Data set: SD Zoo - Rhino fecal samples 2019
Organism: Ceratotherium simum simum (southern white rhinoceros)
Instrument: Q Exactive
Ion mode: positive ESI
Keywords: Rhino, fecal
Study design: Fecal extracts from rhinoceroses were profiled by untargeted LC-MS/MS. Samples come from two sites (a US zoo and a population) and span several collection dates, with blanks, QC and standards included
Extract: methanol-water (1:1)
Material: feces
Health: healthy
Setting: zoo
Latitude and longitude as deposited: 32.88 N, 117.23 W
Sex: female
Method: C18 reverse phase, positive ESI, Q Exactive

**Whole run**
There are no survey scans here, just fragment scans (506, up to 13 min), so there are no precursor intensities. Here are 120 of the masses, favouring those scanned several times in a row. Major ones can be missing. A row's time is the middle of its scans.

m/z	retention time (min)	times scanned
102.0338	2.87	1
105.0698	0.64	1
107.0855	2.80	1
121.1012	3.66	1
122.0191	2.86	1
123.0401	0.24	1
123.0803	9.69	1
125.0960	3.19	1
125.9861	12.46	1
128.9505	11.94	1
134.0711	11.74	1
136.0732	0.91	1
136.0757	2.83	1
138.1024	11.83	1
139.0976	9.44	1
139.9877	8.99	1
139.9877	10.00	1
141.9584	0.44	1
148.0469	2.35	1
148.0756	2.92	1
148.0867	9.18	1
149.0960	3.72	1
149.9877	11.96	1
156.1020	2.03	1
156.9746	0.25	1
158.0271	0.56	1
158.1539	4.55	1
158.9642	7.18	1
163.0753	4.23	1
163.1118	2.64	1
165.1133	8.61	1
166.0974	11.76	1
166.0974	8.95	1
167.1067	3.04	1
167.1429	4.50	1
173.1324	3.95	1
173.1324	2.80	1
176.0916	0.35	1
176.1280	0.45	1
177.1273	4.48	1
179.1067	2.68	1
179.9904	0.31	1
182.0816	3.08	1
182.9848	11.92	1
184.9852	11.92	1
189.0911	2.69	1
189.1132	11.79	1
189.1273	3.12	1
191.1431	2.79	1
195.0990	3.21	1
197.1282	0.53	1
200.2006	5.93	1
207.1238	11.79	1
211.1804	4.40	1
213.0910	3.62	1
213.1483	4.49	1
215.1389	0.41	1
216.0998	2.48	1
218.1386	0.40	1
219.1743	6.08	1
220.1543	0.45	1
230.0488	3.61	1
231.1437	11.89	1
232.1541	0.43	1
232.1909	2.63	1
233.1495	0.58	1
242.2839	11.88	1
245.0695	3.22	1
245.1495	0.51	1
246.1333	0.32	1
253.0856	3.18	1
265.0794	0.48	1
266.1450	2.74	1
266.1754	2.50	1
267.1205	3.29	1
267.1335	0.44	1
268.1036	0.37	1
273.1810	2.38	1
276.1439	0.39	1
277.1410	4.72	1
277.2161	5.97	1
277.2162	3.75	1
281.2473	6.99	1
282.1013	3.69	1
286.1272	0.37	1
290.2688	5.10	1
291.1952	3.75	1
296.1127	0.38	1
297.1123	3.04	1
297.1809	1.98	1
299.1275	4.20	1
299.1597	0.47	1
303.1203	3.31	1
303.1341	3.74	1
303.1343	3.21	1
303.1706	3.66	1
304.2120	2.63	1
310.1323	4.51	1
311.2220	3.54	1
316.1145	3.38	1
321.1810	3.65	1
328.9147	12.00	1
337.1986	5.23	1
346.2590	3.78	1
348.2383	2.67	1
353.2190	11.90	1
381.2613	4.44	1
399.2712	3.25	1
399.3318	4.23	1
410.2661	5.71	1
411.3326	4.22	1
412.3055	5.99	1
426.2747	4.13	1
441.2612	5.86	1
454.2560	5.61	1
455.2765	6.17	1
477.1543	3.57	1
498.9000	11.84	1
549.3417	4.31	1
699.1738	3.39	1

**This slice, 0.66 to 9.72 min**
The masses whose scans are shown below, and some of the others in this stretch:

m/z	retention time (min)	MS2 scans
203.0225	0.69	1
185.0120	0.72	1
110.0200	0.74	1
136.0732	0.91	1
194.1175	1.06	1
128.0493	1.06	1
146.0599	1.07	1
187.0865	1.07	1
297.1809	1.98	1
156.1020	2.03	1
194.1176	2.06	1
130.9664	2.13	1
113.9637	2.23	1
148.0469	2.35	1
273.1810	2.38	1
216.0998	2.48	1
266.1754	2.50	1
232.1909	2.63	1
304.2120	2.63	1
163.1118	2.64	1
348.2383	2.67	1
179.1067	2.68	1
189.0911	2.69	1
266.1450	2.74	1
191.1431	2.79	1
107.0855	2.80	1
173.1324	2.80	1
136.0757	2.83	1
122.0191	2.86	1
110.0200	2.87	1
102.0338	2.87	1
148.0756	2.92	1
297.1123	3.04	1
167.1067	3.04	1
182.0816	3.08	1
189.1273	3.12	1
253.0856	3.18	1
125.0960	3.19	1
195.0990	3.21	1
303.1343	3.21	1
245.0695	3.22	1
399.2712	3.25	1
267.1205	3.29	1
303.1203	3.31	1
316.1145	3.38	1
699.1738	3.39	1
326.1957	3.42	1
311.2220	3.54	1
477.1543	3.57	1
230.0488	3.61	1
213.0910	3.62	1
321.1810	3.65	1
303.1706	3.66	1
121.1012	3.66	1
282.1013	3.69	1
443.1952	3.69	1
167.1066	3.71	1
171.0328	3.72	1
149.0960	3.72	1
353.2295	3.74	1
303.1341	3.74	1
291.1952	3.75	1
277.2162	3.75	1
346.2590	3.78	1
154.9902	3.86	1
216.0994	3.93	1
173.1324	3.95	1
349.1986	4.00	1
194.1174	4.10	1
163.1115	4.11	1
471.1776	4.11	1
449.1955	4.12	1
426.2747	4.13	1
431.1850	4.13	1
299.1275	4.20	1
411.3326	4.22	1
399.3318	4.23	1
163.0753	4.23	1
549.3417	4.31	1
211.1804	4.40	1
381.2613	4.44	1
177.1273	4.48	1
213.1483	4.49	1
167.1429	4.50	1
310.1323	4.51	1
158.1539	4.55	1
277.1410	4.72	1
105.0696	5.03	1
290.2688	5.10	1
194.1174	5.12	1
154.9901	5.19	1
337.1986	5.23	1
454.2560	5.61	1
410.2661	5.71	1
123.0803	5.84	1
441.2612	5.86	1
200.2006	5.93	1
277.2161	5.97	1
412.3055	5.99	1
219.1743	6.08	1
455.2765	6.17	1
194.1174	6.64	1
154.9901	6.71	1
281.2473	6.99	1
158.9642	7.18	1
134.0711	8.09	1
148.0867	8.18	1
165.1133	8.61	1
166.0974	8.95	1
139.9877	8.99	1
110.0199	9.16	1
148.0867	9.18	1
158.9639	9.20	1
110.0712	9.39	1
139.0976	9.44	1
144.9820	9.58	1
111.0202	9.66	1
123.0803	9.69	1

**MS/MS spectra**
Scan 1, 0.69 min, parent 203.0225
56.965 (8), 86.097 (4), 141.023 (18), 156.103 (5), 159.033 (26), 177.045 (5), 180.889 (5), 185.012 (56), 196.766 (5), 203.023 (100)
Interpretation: Reads as calcium adduct ion (CaC6H11O5+).

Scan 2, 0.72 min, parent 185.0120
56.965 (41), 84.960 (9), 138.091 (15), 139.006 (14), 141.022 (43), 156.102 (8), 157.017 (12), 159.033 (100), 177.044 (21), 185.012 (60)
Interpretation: Reads as calcium adduct ion (CaC6H9O4+).

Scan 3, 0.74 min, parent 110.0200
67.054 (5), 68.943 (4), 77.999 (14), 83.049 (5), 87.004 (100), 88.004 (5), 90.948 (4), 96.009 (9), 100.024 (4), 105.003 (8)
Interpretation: Reads as inorganic or metal-containing ion. A better scan would help confirm this.

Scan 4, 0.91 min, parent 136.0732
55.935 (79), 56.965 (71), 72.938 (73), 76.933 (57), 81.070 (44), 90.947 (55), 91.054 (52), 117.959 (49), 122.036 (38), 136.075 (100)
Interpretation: Reads as inorganic or metal-containing ion.

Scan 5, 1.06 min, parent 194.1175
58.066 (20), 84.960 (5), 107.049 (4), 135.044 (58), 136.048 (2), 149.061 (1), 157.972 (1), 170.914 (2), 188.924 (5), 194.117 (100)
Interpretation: [M]+ of C11H16NO2; best candidate, uncertain: (4-carboxyphenyl)methyl-trimethylazanium, C[N+](C)(C)Cc1ccc(C(=O)O)cc1.
Annotated peaks:
- 58.066: C3H8N+
- 107.049: C7H7O+ (loss of C4H9NO)
- 135.044: C8H7O2+ (loss of C3H9N)
- 194.117: C11H16NO2+ (precursor)
Chance of each structure for C11H16NO2 [M]+:
- (4-carboxyphenyl)methyl-trimethylazanium, C[N+](C)(C)Cc1ccc(C(=O)O)cc1 (0.56)
- (3-carboxyphenyl)methyl-trimethylazanium, C[N+](C)(C)Cc1cccc(C(=O)O)c1 (0.06)
- not listed (0.38)

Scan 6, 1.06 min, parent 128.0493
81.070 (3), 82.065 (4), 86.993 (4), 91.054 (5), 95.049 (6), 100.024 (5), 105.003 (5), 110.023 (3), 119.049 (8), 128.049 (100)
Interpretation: Composition C9H6N+; not identified further. Another ion of the same compound would help confirm this.

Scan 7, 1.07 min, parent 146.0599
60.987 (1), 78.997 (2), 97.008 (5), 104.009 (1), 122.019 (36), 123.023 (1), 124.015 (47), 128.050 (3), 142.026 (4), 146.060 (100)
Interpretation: Composition C9H8NO+; not identified further.

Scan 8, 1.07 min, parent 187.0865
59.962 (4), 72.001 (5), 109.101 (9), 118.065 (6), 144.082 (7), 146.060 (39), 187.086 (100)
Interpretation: Composition C11H11N2O+; not identified further. A better scan would help confirm this.
Annotated peaks:
- 118.065: C8H8N+ (loss of C3H3NO)
- 144.082: C10H10N+ (loss of HNCO)
- 146.060: C9H8NO+ (loss of C2H3N)
- 187.086: C11H11N2O+ (precursor)

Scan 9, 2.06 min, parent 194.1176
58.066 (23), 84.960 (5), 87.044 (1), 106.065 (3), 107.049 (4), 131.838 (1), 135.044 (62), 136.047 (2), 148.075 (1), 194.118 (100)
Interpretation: [M]+ of C11H16NO2; best candidate, uncertain: (4-carboxyphenyl)methyl-trimethylazanium, C[N+](C)(C)Cc1ccc(C(=O)O)cc1.
Annotated peaks:
- 58.066: C3H8N+
- 106.065: C7H8N+ (loss of C4H8O2)
- 107.049: C7H7O+ (loss of C4H9NO)
- 135.044: C8H7O2+ (loss of C3H9N)
- 194.118: C11H16NO2+ (precursor)
Chance of each structure for C11H16NO2 [M]+:
- (4-carboxyphenyl)methyl-trimethylazanium, C[N+](C)(C)Cc1ccc(C(=O)O)cc1 (0.57)
- (3-carboxyphenyl)methyl-trimethylazanium, C[N+](C)(C)Cc1cccc(C(=O)O)c1 (0.06)
- not listed (0.37)

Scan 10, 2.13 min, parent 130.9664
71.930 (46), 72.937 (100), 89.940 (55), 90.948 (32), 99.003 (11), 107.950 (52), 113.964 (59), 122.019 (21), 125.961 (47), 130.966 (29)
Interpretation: Reads as iron adduct ion (FeC2H5NO2+).

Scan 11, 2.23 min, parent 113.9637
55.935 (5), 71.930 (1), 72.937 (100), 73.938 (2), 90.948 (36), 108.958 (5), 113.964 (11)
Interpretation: Reads as inorganic or metal-containing ion.

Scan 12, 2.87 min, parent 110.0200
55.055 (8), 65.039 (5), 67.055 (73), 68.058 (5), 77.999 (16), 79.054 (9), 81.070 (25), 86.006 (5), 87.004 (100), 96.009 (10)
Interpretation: Reads as inorganic or metal-containing ion. A better scan would help confirm this.

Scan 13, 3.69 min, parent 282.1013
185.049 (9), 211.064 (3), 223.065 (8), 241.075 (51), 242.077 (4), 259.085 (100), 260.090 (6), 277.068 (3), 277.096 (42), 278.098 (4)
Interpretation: Reads as metal adduct ion.

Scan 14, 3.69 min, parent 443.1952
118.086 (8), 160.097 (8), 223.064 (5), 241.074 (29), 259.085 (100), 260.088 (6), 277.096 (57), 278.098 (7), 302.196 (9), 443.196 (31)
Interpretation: Small ions: 160.097 C7H14NO3+, 118.086 C5H12NO2+.

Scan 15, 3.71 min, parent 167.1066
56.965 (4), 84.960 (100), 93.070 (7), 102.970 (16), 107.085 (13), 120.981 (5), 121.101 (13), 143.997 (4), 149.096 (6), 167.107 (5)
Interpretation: Composition C10H15O2+; not identified further. Some main peaks are unassigned, so the spectrum may be mixed.

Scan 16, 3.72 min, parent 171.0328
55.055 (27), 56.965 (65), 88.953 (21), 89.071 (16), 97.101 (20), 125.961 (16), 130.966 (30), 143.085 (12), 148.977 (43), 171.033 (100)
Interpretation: Unknown.

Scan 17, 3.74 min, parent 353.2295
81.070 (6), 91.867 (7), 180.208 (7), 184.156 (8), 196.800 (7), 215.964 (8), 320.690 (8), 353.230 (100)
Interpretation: Ion formula probably C18H34NaO5+. A better scan would help confirm this.

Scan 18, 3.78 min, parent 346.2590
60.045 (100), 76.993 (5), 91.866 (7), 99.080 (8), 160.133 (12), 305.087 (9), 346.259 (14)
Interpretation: Ion formula probably C18H36NO5+. A better scan would help confirm this.
Annotated peaks:
- 60.045: C2H6NO+
- 99.080: C6H11O+
- 160.133: C8H18NO2+
- 346.259: C18H36NO5+ (precursor)

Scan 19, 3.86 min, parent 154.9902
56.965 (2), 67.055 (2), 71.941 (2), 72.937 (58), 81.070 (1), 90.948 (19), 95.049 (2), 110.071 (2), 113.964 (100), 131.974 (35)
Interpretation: Reads as inorganic or metal-containing ion.

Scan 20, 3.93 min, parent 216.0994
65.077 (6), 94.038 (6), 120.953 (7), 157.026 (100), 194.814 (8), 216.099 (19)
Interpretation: Ion C11H15NNaO2+, likely [M+Na]+ of C11H15NO2; structure open.
Annotated peaks:
- 157.026: C8H6NaO2+ (loss of C3H9N)
- 216.099: C11H15NNaO2+ (precursor)

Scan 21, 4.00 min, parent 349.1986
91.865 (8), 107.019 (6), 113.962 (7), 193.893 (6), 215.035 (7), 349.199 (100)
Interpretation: Ion formula probably C18H30NaO5+. Another ion of the same compound would help confirm this.

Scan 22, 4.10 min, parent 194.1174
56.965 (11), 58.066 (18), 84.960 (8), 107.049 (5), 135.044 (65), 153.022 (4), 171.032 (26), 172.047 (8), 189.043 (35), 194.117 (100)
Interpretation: Composition C11H16NO2+; not identified further.

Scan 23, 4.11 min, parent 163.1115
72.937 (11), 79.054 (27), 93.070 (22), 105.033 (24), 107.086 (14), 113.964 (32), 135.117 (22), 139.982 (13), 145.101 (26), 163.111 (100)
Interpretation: Composition C11H15O+; not identified further.
Annotated peaks:
- 79.054: C6H7+ (loss of C5H8O)
- 93.070: C7H9+ (loss of C4H6O)
- 105.033: C7H5O+ (loss of C4H10)
- 107.086: C8H11+ (loss of C3H4O)
- 135.117: C10H15+ (loss of CO)
- 145.101: C11H13+ (loss of H2O)
- 163.111: C11H15O+ (precursor)

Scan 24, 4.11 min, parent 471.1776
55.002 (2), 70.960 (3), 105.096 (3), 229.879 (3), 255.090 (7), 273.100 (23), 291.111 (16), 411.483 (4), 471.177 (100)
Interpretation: Composition C27H28NaO6+; not identified further. Another ion of the same compound would help confirm this.

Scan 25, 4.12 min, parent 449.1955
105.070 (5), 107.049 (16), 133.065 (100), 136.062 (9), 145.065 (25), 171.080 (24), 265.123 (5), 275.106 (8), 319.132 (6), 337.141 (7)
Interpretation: Ion C27H29O6+, likely [M+H]+ of C27H28O6; structure open.
Annotated peaks:
- 105.070: C8H9+
- 107.049: C7H7O+
- 133.065: C9H9O+
- 145.065: C10H9O+
- 171.080: C12H11O+
- 265.123: C18H17O2+
- 275.106: C19H15O2+

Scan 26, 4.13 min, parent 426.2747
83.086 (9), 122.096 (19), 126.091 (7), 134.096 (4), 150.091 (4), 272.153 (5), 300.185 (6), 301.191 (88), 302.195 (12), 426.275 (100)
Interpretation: Ion formula probably C25H36N3O3+.
Annotated peaks:
- 83.086: C6H11+
- 122.096: C8H12N+
- 126.091: C7H12NO+
- 134.096: C9H12N+
- 150.091: C9H12NO+
- 301.191: C18H25N2O2+
- 426.275: C25H36N3O3+ (precursor)

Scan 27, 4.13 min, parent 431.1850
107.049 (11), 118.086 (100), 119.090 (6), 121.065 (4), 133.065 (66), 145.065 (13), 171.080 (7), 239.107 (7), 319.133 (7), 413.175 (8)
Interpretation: Composition C27H27O5+; not identified further. A better scan would help confirm this. Some main peaks are unassigned, so the spectrum may be mixed.

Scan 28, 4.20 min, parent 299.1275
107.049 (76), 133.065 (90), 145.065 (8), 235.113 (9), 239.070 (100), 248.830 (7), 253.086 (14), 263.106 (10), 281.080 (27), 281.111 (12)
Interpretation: [M+H]+ of C18H18O4, probably Enterolactone, O=C1OCC(Cc2cccc(O)c2)C1Cc1cccc(O)c1. Class: Furanoid lignans.
Annotated peaks:
- 107.049: C7H7O+ from *Cc1cccc(O)c1
- 133.065: C9H9O+
- 145.065: C10H9O+
- 239.070: C15H11O3+ (loss of C3H8O)
- 253.086: C16H13O3+ (loss of C2H6O)
- 263.106: C18H15O2+ (loss of 2 H2O)
Chance of each structure for C18H18O4 [M+H]+:
- Enterolactone, O=C1OCC(Cc2cccc(O)c2)C1Cc1cccc(O)c1 (0.83)
- not listed (0.17)

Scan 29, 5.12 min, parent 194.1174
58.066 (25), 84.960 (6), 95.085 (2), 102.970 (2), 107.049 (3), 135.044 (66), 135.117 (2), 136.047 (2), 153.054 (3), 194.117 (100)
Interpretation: [M]+ of C11H16NO2; best candidate, uncertain: (4-carboxyphenyl)methyl-trimethylazanium, C[N+](C)(C)Cc1ccc(C(=O)O)cc1.
Annotated peaks:
- 58.066: C3H8N+
- 107.049: C7H7O+ (loss of C4H9NO)
- 135.044: C8H7O2+ (loss of C3H9N)
- 194.117: C11H16NO2+ (precursor)
Chance of each structure for C11H16NO2 [M]+:
- (4-carboxyphenyl)methyl-trimethylazanium, C[N+](C)(C)Cc1ccc(C(=O)O)cc1 (0.56)
- (3-carboxyphenyl)methyl-trimethylazanium, C[N+](C)(C)Cc1cccc(C(=O)O)c1 (0.06)
- not listed (0.38)

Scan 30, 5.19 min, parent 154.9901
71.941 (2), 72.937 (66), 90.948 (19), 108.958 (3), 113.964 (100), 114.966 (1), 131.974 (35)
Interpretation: Reads as inorganic or metal-containing ion.

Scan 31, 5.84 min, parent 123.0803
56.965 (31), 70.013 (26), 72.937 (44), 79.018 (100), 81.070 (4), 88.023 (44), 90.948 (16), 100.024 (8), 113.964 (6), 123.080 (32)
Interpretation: Ion C8H11O+, likely [M+H]+ of C8H10O; structure open. Some main peaks are unassigned, so the spectrum may be mixed.

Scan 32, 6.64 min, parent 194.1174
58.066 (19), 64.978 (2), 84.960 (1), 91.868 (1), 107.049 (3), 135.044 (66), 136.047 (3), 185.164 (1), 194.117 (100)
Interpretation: [M]+ of C11H16NO2; best candidate, uncertain: (4-carboxyphenyl)methyl-trimethylazanium, C[N+](C)(C)Cc1ccc(C(=O)O)cc1.
Annotated peaks:
- 58.066: C3H8N+
- 107.049: C7H7O+ (loss of C4H9NO)
- 135.044: C8H7O2+ (loss of C3H9N)
- 194.117: C11H16NO2+ (precursor)
Chance of each structure for C11H16NO2 [M]+:
- (4-carboxyphenyl)methyl-trimethylazanium, C[N+](C)(C)Cc1ccc(C(=O)O)cc1 (0.58)
- (3-carboxyphenyl)methyl-trimethylazanium, C[N+](C)(C)Cc1cccc(C(=O)O)c1 (0.06)
- not listed (0.36)

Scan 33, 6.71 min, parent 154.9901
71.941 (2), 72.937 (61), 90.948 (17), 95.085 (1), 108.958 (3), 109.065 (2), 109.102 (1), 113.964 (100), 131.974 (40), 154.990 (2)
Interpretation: Reads as inorganic or metal-containing ion.

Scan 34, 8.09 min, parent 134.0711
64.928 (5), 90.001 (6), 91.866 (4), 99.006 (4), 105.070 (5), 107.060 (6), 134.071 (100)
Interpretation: Composition C7H8N3+; not identified further. A better scan would help confirm this.

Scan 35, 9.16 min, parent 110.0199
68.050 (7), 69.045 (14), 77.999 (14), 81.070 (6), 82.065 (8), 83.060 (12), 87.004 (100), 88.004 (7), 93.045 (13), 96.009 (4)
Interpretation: No confident match or formula.

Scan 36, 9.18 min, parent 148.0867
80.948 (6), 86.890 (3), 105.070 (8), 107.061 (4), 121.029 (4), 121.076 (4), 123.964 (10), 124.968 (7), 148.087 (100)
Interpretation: Ion formula probably C8H10N3+. A better scan would help confirm this.

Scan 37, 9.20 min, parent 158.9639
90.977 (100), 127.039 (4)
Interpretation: Reads as salt cluster ion. A better scan would help confirm this.

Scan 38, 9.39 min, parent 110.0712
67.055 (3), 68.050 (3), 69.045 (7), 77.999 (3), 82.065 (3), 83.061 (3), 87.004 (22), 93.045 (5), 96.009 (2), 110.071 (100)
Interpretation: Composition C5H8N3+; not identified further.

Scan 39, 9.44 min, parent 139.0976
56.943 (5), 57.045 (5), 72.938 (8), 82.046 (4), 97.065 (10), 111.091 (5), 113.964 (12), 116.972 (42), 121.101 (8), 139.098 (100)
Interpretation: Ion formula probably C6H11N4+.

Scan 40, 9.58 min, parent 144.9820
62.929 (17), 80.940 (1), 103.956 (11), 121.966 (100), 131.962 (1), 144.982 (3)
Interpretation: Reads as inorganic or metal-containing ion.

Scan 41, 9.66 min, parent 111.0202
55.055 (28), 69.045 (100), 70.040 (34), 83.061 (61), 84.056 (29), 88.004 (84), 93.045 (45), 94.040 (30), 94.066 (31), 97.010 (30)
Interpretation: No confident match or formula.

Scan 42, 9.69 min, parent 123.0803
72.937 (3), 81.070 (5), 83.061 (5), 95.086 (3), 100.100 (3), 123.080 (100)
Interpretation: Ion C8H11O+, likely [M+H]+ of C8H10O; structure open.

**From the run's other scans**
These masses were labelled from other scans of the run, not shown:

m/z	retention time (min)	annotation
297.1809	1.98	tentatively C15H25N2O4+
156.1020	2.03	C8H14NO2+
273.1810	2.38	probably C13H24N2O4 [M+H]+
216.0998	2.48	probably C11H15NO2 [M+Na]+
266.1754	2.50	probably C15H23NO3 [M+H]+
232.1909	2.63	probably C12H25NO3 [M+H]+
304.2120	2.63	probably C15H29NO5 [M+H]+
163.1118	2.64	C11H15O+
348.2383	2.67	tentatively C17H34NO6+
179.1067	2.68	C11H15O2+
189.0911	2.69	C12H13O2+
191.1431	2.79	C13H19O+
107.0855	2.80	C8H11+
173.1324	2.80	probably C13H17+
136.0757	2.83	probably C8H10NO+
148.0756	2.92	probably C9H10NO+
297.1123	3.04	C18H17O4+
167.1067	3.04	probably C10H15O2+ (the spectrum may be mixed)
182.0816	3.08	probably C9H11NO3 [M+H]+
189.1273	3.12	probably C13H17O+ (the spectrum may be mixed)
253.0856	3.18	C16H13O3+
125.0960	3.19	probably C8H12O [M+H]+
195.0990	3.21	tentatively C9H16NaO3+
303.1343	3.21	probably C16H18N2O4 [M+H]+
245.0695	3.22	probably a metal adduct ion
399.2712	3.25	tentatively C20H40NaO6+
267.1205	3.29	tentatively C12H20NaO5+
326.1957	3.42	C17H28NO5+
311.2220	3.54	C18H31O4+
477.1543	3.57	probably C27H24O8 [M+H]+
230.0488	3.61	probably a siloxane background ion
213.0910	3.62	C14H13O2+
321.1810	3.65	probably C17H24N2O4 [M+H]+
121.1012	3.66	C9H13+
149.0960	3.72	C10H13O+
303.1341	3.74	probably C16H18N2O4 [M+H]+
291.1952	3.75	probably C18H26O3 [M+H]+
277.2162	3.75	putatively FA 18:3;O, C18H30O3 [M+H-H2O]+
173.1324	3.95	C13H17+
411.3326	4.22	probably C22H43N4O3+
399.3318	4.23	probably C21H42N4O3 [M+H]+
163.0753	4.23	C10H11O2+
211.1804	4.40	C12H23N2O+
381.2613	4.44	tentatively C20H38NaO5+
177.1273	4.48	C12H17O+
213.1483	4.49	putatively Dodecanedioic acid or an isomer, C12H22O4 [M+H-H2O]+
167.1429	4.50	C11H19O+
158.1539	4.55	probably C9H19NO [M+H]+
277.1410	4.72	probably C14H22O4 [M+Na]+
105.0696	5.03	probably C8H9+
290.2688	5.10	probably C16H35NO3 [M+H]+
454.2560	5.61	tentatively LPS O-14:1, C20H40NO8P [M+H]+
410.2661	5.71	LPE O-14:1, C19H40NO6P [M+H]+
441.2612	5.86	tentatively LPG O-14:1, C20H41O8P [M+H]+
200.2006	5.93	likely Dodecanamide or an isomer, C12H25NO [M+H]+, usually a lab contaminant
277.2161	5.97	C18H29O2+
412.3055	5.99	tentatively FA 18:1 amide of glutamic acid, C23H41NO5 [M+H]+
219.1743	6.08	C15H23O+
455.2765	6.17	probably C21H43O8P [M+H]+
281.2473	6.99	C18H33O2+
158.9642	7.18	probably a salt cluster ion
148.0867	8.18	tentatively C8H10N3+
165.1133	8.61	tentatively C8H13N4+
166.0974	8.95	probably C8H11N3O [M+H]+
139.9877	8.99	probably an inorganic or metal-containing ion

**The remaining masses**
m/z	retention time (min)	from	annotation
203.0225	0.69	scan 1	probably a calcium adduct ion
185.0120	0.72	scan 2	probably a calcium adduct ion
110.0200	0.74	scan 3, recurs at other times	probably an inorganic or metal-containing ion (perhaps background, or a peak's tail)
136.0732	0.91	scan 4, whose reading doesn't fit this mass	unknown
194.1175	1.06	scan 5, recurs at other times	tentatively (4-carboxyphenyl)methyl-trimethylazanium, C11H16NO2 [M]+, usually a lab contaminant (perhaps background, or a peak's tail)
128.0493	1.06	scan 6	probably C9H6N+
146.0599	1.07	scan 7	probably C9H8NO+
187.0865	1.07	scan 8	probably C11H11N2O+
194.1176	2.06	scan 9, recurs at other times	tentatively (4-carboxyphenyl)methyl-trimethylazanium, C11H16NO2 [M]+, usually a lab contaminant (perhaps background, or a peak's tail)
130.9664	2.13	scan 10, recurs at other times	probably an iron adduct ion (perhaps background, or a peak's tail)
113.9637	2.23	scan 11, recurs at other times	probably an inorganic or metal-containing ion (perhaps background, or a peak's tail)
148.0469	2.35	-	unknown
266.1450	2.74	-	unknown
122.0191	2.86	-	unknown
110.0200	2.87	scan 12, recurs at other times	probably an inorganic or metal-containing ion (perhaps background, or a peak's tail)
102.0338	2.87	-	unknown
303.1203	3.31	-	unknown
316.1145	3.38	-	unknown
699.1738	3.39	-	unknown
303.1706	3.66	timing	probably [M+H-H2O]+ of the molecule that gives 321.1810 (C17H24N2O4)
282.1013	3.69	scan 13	probably a metal adduct ion
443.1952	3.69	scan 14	unknown
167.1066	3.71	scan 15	probably C10H15O2+ (the spectrum may be mixed)
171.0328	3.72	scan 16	unknown
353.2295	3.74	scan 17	tentatively C18H34NaO5+
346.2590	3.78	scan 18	tentatively C18H36NO5+
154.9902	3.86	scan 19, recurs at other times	probably an inorganic or metal-containing ion (perhaps background, or a peak's tail)
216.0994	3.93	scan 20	probably C11H15NO2 [M+Na]+
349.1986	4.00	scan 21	tentatively C18H30NaO5+
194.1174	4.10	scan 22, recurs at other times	probably C11H16NO2+ (perhaps background, or a peak's tail)
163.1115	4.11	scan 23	C11H15O+
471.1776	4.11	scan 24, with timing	probably [M+Na]+ of the molecule that gives 449.1955 (C27H28O6)
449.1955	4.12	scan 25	probably C27H28O6 [M+H]+
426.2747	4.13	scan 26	tentatively C25H36N3O3+
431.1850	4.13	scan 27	probably C27H27O5+ (the spectrum may be mixed)
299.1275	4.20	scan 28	likely Enterolactone, C18H18O4 [M+H]+
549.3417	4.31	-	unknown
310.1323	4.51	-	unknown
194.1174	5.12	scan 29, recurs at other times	tentatively (4-carboxyphenyl)methyl-trimethylazanium, C11H16NO2 [M]+, usually a lab contaminant (perhaps background, or a peak's tail)
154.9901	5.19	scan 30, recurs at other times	probably an inorganic or metal-containing ion (perhaps background, or a peak's tail)
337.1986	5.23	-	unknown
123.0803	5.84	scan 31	probably C8H10O [M+H]+ (the spectrum may be mixed)
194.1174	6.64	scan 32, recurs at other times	tentatively (4-carboxyphenyl)methyl-trimethylazanium, C11H16NO2 [M]+, usually a lab contaminant (perhaps background, or a peak's tail)
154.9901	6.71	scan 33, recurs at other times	probably an inorganic or metal-containing ion (perhaps background, or a peak's tail)
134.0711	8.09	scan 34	probably C7H8N3+
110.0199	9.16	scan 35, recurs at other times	unknown (perhaps background, or a peak's tail)
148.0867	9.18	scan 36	tentatively C8H10N3+
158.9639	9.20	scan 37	probably a salt cluster ion
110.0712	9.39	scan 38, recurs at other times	probably C5H8N3+ (perhaps background, or a peak's tail)
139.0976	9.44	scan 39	tentatively C6H11N4+
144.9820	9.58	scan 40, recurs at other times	probably an inorganic or metal-containing ion (perhaps background, or a peak's tail)
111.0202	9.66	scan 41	unknown
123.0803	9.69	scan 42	probably C8H10O [M+H]+

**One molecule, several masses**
- At 3.65 min, 2 masses probably come from one molecule, C17H24N2O4: 321.1810 [M+H]+ and 303.1706 [M+H-H2O]+.
- At 4.12 min, 2 masses probably come from one molecule, C27H28O6: 449.1955 [M+H]+ and 471.1776 [M+Na]+.